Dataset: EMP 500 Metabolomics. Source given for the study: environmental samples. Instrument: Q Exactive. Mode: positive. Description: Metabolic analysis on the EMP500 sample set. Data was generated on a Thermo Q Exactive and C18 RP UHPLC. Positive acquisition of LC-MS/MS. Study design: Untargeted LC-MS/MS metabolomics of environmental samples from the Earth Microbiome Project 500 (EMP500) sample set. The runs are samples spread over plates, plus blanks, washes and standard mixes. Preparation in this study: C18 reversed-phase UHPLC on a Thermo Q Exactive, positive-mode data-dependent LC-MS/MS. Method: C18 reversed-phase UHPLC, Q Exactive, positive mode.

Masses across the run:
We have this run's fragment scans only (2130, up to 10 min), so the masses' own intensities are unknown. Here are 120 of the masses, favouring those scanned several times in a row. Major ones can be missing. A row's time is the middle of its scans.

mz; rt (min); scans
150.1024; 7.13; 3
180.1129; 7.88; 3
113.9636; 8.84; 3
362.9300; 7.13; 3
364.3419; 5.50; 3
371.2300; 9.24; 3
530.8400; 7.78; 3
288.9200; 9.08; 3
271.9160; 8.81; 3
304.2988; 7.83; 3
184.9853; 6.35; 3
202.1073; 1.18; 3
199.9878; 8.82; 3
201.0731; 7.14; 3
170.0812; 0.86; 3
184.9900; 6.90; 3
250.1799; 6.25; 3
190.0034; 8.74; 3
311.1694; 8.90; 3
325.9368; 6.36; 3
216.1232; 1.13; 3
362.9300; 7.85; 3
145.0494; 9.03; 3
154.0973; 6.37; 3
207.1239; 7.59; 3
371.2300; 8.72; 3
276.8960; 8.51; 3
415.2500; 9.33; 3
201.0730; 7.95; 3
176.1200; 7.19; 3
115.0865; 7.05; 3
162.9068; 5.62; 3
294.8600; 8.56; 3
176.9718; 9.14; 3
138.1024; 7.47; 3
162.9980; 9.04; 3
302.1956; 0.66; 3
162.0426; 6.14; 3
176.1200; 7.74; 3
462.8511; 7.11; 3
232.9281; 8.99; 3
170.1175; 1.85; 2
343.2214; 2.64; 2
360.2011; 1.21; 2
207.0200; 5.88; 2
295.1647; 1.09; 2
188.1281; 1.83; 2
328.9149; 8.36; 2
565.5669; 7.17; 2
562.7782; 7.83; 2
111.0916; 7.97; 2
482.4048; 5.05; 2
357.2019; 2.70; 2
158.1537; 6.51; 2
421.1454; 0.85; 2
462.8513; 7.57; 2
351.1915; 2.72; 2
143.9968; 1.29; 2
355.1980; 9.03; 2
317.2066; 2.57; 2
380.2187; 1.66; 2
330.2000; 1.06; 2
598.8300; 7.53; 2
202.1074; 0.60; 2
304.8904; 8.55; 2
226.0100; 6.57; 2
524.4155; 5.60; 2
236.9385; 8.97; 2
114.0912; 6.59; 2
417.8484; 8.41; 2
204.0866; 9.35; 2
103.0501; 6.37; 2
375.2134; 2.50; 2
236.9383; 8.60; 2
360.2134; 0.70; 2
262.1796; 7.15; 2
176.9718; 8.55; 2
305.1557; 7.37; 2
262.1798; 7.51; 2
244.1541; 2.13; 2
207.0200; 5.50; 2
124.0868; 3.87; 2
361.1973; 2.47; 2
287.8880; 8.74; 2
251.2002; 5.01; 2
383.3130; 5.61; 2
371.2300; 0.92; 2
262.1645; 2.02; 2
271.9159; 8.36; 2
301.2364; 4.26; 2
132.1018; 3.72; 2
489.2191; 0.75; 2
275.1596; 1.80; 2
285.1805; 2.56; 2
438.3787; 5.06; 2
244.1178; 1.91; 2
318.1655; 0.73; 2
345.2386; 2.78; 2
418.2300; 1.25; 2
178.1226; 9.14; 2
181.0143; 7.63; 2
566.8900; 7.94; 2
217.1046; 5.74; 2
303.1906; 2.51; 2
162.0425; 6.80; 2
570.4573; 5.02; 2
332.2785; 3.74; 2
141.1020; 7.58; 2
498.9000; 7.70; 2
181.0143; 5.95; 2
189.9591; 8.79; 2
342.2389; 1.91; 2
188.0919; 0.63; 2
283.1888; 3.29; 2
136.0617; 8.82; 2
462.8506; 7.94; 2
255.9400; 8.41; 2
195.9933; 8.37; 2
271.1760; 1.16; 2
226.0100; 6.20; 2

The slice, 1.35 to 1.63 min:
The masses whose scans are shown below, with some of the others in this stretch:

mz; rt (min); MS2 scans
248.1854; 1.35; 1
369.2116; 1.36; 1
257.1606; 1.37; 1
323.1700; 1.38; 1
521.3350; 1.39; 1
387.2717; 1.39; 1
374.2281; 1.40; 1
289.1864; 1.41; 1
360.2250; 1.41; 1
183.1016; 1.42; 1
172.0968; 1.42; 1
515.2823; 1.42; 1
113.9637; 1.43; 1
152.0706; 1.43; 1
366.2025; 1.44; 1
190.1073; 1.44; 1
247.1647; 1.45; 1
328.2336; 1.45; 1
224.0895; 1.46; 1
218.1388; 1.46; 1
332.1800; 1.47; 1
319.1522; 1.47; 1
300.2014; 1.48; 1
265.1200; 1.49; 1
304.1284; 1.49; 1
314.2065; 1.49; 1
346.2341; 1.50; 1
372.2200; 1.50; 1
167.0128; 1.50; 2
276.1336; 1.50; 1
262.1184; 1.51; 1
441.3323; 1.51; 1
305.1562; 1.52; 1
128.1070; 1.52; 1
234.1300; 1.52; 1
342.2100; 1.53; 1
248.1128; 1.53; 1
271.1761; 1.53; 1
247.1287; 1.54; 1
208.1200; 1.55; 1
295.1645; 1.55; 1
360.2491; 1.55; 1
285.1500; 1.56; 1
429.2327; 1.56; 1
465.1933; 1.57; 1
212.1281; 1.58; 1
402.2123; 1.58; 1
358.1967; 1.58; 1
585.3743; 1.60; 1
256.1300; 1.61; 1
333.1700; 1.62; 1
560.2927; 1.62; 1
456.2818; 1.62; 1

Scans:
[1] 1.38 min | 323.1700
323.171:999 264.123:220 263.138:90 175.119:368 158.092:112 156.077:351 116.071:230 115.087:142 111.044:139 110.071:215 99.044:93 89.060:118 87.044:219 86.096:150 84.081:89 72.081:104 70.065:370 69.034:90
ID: Fragment formulas: 175.119 C6H15N4O2+, 70.065 C4H8N+. Ion C15H23N4O4+, likely [M+H]+ of C15H22N4O4; structure open. (p = 0.71)

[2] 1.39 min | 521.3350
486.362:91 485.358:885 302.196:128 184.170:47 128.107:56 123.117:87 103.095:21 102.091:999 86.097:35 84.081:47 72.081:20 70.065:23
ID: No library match. No formula scored well. Losses from the precursor: HCl to 485.358. Small ions: 128.107 C7H14NO+, 123.117 C9H15+.

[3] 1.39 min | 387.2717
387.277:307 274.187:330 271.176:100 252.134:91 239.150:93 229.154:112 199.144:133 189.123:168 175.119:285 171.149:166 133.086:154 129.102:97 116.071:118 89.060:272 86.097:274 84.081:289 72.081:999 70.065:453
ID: Peaks explained: 72.081 C4H10N+, 70.065 C4H8N+. Ion C17H35N6O4+, likely [M+H]+ of C17H34N6O4; structure open. (p = 0.93) Class: Polypeptides.

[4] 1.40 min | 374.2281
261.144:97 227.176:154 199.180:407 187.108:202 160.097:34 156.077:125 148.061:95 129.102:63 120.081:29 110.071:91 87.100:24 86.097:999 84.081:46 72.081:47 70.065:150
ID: Tentatively Ile-Ile-Glu, CCC(C)C(N)C(=O)NC(C(=O)NC(CCC(=O)O)C(=O)O)C(C)CC or a related isomer (C17H31N3O6, [M+H]+). (p = 0.51).
Structure candidates for C17H31N3O6 [M+H]+, most likely first: Ile-Ile-Glu, CCC(C)C(N)C(=O)NC(C(=O)NC(CCC(=O)O)C(=O)O)C(C)CC, p=16% | Leu-Leu-Glu, CC(C)CC(N)C(=O)NC(CC(C)C)C(=O)NC(CCC(=O)O)C(=O)O, p=10% | Ile-Leu-Glu, CCC(C)C(N)C(=O)NC(CC(C)C)C(=O)NC(CCC(=O)O)C(=O)O, p=7% | Leu-Ile-Glu, CCC(C)C(NC(=O)C(N)CC(C)C)C(=O)NC(CCC(=O)O)C(=O)O, p=5% | something else, p=62%

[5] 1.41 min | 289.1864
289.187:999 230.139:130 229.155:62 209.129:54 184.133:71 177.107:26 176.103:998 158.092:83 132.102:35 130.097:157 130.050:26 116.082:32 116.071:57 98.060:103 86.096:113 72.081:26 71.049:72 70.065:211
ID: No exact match. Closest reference: 2-(2-amino-5-carbamimidamidopentanamido)-3-methylpentanoic acid, CCC(C)C(NC(=O)C(N)CCCN=C(N)N)C(=O)O ([M+H]+ 288.2030), shifted by +0.9840 (+O -HN). So [M+H]+ of C12H24N4O4. Treat the relationship as a lead only.

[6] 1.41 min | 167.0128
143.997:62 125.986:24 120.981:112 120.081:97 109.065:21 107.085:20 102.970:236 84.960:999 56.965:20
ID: Reads as calcium adduct ion (CaC5H7N2O2+). (p = 0.86)

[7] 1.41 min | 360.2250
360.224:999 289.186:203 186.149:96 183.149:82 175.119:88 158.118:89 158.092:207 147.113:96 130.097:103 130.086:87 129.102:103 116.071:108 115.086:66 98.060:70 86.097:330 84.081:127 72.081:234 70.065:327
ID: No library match. No formula scored well. Small ions: 158.092 C6H12N3O2+, 86.097 C5H12N+, 84.081 C5H10N+, 72.081 C4H10N+, 70.065 C4H8N+. Commonly read as 86.097 (leucine or isoleucine immonium), 84.081 (lysine or pipecolate immonium), 70.065 (proline immonium), though other structures fit.

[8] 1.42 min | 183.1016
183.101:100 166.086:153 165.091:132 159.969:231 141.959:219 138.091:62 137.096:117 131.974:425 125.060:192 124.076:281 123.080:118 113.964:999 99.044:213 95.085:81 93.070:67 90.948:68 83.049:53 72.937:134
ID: Ion C10H15O3+, likely [M+H]+ of C10H14O3; structure open. Much of the strong signal is not assigned to this ion.

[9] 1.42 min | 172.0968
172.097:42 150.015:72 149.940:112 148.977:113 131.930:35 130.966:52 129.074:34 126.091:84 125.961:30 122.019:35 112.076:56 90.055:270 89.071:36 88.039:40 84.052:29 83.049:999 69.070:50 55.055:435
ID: Fragment formulas: 83.049 C5H7O+, 55.055 C4H7+. Ion C8H14NO3+, likely [M+H]+ of C8H13NO3; structure open. (p = 0.95) Class: Carboxylic acids and derivatives.

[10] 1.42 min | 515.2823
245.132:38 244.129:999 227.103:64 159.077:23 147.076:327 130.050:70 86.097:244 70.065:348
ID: Assigned product ions: 244.129 C10H18N3O4+, 147.076 C5H11N2O3+, 130.050 C5H8NO3+, 86.097 C5H12N+, 70.065 C4H8N+. Tentatively CC(C)CC(N)C(=O)NC(CO)C(=O)N1CCCC1C(=O)NC(C)C(=O)NC(CCC(N)=O)C(=O)O or a related isomer (C22H38N6O8, [M+H]+). (p = 0.50) Class: Polypeptides.

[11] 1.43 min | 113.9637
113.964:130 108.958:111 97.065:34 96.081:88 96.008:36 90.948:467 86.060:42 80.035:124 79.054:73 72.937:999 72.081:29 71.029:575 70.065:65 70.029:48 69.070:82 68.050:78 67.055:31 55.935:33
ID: Reads as iron adduct ion (FeC2H4NO+). (p = 0.97)

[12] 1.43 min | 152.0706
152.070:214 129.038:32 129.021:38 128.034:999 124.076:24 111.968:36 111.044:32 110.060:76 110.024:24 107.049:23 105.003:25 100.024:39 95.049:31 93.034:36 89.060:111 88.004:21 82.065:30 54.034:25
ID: The ion is C8H10NO2+. Much of the strong signal is not assigned to this ion.

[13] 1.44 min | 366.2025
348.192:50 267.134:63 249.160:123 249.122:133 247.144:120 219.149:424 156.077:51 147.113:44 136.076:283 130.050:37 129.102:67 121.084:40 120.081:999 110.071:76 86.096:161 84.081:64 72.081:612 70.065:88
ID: Likely Val-Phe-Thr, CC(C)C(N)C(=O)NC(Cc1ccccc1)C(=O)NC(C(=O)O)C(C)O or a close isomer (C18H27N3O5, [M+H]+). (p = 0.70) Class: Polypeptides.

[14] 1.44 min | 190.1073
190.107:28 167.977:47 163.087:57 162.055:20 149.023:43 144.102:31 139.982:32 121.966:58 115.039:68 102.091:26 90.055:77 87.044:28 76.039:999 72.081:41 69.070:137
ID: The ion is C8H16NO4+. (p = 1.00) Class: Carboxylic acids and derivatives.

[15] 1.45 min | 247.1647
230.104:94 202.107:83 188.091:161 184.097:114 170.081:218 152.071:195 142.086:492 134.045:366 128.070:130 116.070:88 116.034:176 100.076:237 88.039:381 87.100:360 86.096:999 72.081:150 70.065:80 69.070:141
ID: Peaks explained: 142.086 C7H12NO2+, 88.039 C3H6NO2+, 86.096 C5H12N+. Best ion formula, uncertain: C11H23N2O4+. (p = 0.63)

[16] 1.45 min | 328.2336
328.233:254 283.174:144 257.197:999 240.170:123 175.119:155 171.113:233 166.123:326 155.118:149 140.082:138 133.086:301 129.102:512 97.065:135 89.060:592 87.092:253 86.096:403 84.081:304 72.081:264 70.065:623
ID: Best ion formula, uncertain: C14H34NO7+. (p = 0.85) Class: Organooxygen compounds. This scan alone may not settle the call.

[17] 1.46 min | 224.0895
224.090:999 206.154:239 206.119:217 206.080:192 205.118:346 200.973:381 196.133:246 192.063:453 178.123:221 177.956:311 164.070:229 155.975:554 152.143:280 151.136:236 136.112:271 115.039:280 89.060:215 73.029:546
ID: Best ion formula, uncertain: C9H15NNaO4+. This ion alone may not settle the call.

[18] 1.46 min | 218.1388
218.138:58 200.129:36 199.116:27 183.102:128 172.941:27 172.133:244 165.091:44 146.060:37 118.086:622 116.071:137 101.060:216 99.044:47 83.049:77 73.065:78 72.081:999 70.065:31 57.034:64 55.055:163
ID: The ion is C10H20NO4+. (p = 1.00)

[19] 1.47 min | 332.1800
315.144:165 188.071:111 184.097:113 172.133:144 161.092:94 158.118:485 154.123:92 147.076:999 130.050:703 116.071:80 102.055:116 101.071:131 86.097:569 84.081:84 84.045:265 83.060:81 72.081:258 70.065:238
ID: Ion C14H26N3O6+, likely [M+H]+ of C14H25N3O6; structure open. This scan alone may not settle the call. (p = 0.79)

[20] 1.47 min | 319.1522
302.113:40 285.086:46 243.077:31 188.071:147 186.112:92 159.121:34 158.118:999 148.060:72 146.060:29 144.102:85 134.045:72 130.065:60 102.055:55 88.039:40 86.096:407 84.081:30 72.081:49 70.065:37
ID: Best ion formula, uncertain: C14H19N6O3+. This scan alone may not settle the call. (p = 0.69)

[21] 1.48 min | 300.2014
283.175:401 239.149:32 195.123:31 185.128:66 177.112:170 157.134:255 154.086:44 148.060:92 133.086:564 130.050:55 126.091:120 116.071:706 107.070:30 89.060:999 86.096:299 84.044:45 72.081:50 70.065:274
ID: The ion is C12H30NO7+. (p = 1.00) Class: Organooxygen compounds.

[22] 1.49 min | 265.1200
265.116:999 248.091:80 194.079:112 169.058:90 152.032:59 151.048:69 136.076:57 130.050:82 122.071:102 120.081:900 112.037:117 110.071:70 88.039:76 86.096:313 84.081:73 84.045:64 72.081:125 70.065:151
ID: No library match. Formula candidates: C13H18ClN4+ 0.13. Small ions: 130.050 C5H8NO3+, 120.081 C8H10N+, 86.096 C5H12N+, 72.081 C4H10N+, 70.065 C4H8N+. Commonly read as 120.081 (phenylalanine immonium), 86.096 (leucine or isoleucine immonium), 70.065 (proline immonium), though other structures fit.

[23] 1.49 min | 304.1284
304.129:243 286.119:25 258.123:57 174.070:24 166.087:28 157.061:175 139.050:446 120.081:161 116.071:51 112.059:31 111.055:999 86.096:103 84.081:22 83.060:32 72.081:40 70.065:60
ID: Ion C15H18N3O4+, likely [M+H]+ of C15H17N3O4; structure open. (p = 0.97). Class: Carboxylic acids and derivatives.
Structure candidates for C15H17N3O4 [M+H]+, most likely first: O=C(NC(Cc1ccccc1)C(=O)O)C(O)Cc1cnc[nH]1 (in silico), p=15% | something else, p=85%

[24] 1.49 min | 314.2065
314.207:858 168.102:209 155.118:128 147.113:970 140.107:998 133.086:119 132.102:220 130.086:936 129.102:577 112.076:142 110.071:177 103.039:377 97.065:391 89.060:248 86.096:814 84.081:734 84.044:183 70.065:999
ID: Ion C15H28N3O4+, likely [M+H]+ of C15H27N3O4; structure open. (p = 0.81)

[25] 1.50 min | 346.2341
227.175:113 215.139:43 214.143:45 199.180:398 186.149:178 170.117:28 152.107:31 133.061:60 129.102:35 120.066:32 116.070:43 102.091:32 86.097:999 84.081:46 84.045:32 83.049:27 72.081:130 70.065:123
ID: Tentatively Leu-Leu-Thr, CC(C)CC(N)C(=O)NC(CC(C)C)C(=O)NC(C(=O)O)C(C)O or a related isomer (C16H31N3O5, [M+H]+). (p = 0.50) Class: Polypeptides.

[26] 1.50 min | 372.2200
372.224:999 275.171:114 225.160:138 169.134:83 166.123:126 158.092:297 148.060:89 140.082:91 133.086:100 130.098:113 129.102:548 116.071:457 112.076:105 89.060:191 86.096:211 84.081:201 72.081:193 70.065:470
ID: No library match. No formula scored well. Small ions: 116.071 C5H10NO2+, 86.096 C5H12N+, 84.081 C5H10N+, 72.081 C4H10N+, 70.065 C4H8N+. Commonly read as 86.096 (leucine or isoleucine immonium), 84.081 (lysine or pipecolate immonium), 70.065 (proline immonium), though other structures fit.

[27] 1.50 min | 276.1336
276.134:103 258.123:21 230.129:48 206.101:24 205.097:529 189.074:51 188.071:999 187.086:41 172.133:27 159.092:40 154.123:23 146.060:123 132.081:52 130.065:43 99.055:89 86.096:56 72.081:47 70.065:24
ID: Likely Alanyl-tryptophan, CC(N)C(=O)NC(Cc1c[nH]c2ccccc12)C(=O)O or a close isomer (C14H17N3O3, [M+H]+). (p = 0.74) Class: Carboxylic acids and derivatives.

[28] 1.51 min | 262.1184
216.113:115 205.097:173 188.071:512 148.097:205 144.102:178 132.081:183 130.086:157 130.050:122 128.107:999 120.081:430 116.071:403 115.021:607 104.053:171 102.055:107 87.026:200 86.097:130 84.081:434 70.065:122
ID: Best ion formula, uncertain: C13H16N3O3+. (p = 0.89)

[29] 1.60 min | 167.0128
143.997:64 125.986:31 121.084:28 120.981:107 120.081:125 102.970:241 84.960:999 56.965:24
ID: Reads as calcium adduct ion (CaC5H7N2O2+). (p = 0.86)

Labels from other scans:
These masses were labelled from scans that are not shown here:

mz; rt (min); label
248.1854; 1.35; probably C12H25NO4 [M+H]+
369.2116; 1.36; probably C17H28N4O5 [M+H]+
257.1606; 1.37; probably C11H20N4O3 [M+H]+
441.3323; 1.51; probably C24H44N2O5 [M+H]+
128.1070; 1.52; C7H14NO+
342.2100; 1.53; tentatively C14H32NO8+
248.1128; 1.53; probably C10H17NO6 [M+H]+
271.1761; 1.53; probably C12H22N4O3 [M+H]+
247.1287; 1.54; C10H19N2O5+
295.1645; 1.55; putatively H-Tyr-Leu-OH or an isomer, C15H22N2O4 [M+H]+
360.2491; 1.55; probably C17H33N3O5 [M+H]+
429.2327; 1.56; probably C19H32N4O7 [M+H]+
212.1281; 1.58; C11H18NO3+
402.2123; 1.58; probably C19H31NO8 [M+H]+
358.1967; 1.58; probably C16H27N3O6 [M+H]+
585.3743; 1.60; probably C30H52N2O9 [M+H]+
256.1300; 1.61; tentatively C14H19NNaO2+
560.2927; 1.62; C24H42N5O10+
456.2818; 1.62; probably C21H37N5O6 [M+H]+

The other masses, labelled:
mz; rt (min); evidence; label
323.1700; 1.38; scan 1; probably C15H22N4O4 [M+H]+
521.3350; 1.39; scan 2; no label
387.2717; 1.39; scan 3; probably C17H34N6O4 [M+H]+
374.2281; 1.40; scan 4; tentatively Ile-Ile-Glu or an isomer, C17H31N3O6 [M+H]+
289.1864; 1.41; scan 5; probably C12H24N4O4 [M+H]+
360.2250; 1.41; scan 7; no label
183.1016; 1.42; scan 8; probably C10H14O3 [M+H]+ (the spectrum may be mixed)
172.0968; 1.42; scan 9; probably C8H13NO3 [M+H]+
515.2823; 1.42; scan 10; tentatively CC(C)CC(N)C(=O)NC(CO)C(=O)N1CCCC1C(=O)NC(C)C(=O)NC(CCC(N)=O)C(=O)O or an isomer, C22H38N6O8 [M+H]+
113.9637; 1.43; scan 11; probably an iron adduct ion
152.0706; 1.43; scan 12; probably C8H10NO2+ (the spectrum may be mixed)
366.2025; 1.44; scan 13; likely Val-Phe-Thr or an isomer, C18H27N3O5 [M+H]+
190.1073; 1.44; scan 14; C8H16NO4+
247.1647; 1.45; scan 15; tentatively C11H23N2O4+
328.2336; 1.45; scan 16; tentatively C14H34NO7+
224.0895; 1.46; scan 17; tentatively C9H15NNaO4+
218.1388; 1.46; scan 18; C10H20NO4+
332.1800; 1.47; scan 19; probably C14H25N3O6 [M+H]+
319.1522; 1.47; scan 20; tentatively C14H19N6O3+
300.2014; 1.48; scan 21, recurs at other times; C12H30NO7+ (perhaps background, or a peak's tail)
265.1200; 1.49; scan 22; no label
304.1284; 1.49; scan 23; probably C15H17N3O4 [M+H]+
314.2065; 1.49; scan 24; probably C15H27N3O4 [M+H]+
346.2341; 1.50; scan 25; tentatively Leu-Leu-Thr or an isomer, C16H31N3O5 [M+H]+
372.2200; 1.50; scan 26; no label
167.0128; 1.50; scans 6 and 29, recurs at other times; probably a calcium adduct ion (perhaps background, or a peak's tail)
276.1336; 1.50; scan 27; likely Alanyl-tryptophan or an isomer, C14H17N3O3 [M+H]+
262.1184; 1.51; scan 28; tentatively C13H16N3O3+
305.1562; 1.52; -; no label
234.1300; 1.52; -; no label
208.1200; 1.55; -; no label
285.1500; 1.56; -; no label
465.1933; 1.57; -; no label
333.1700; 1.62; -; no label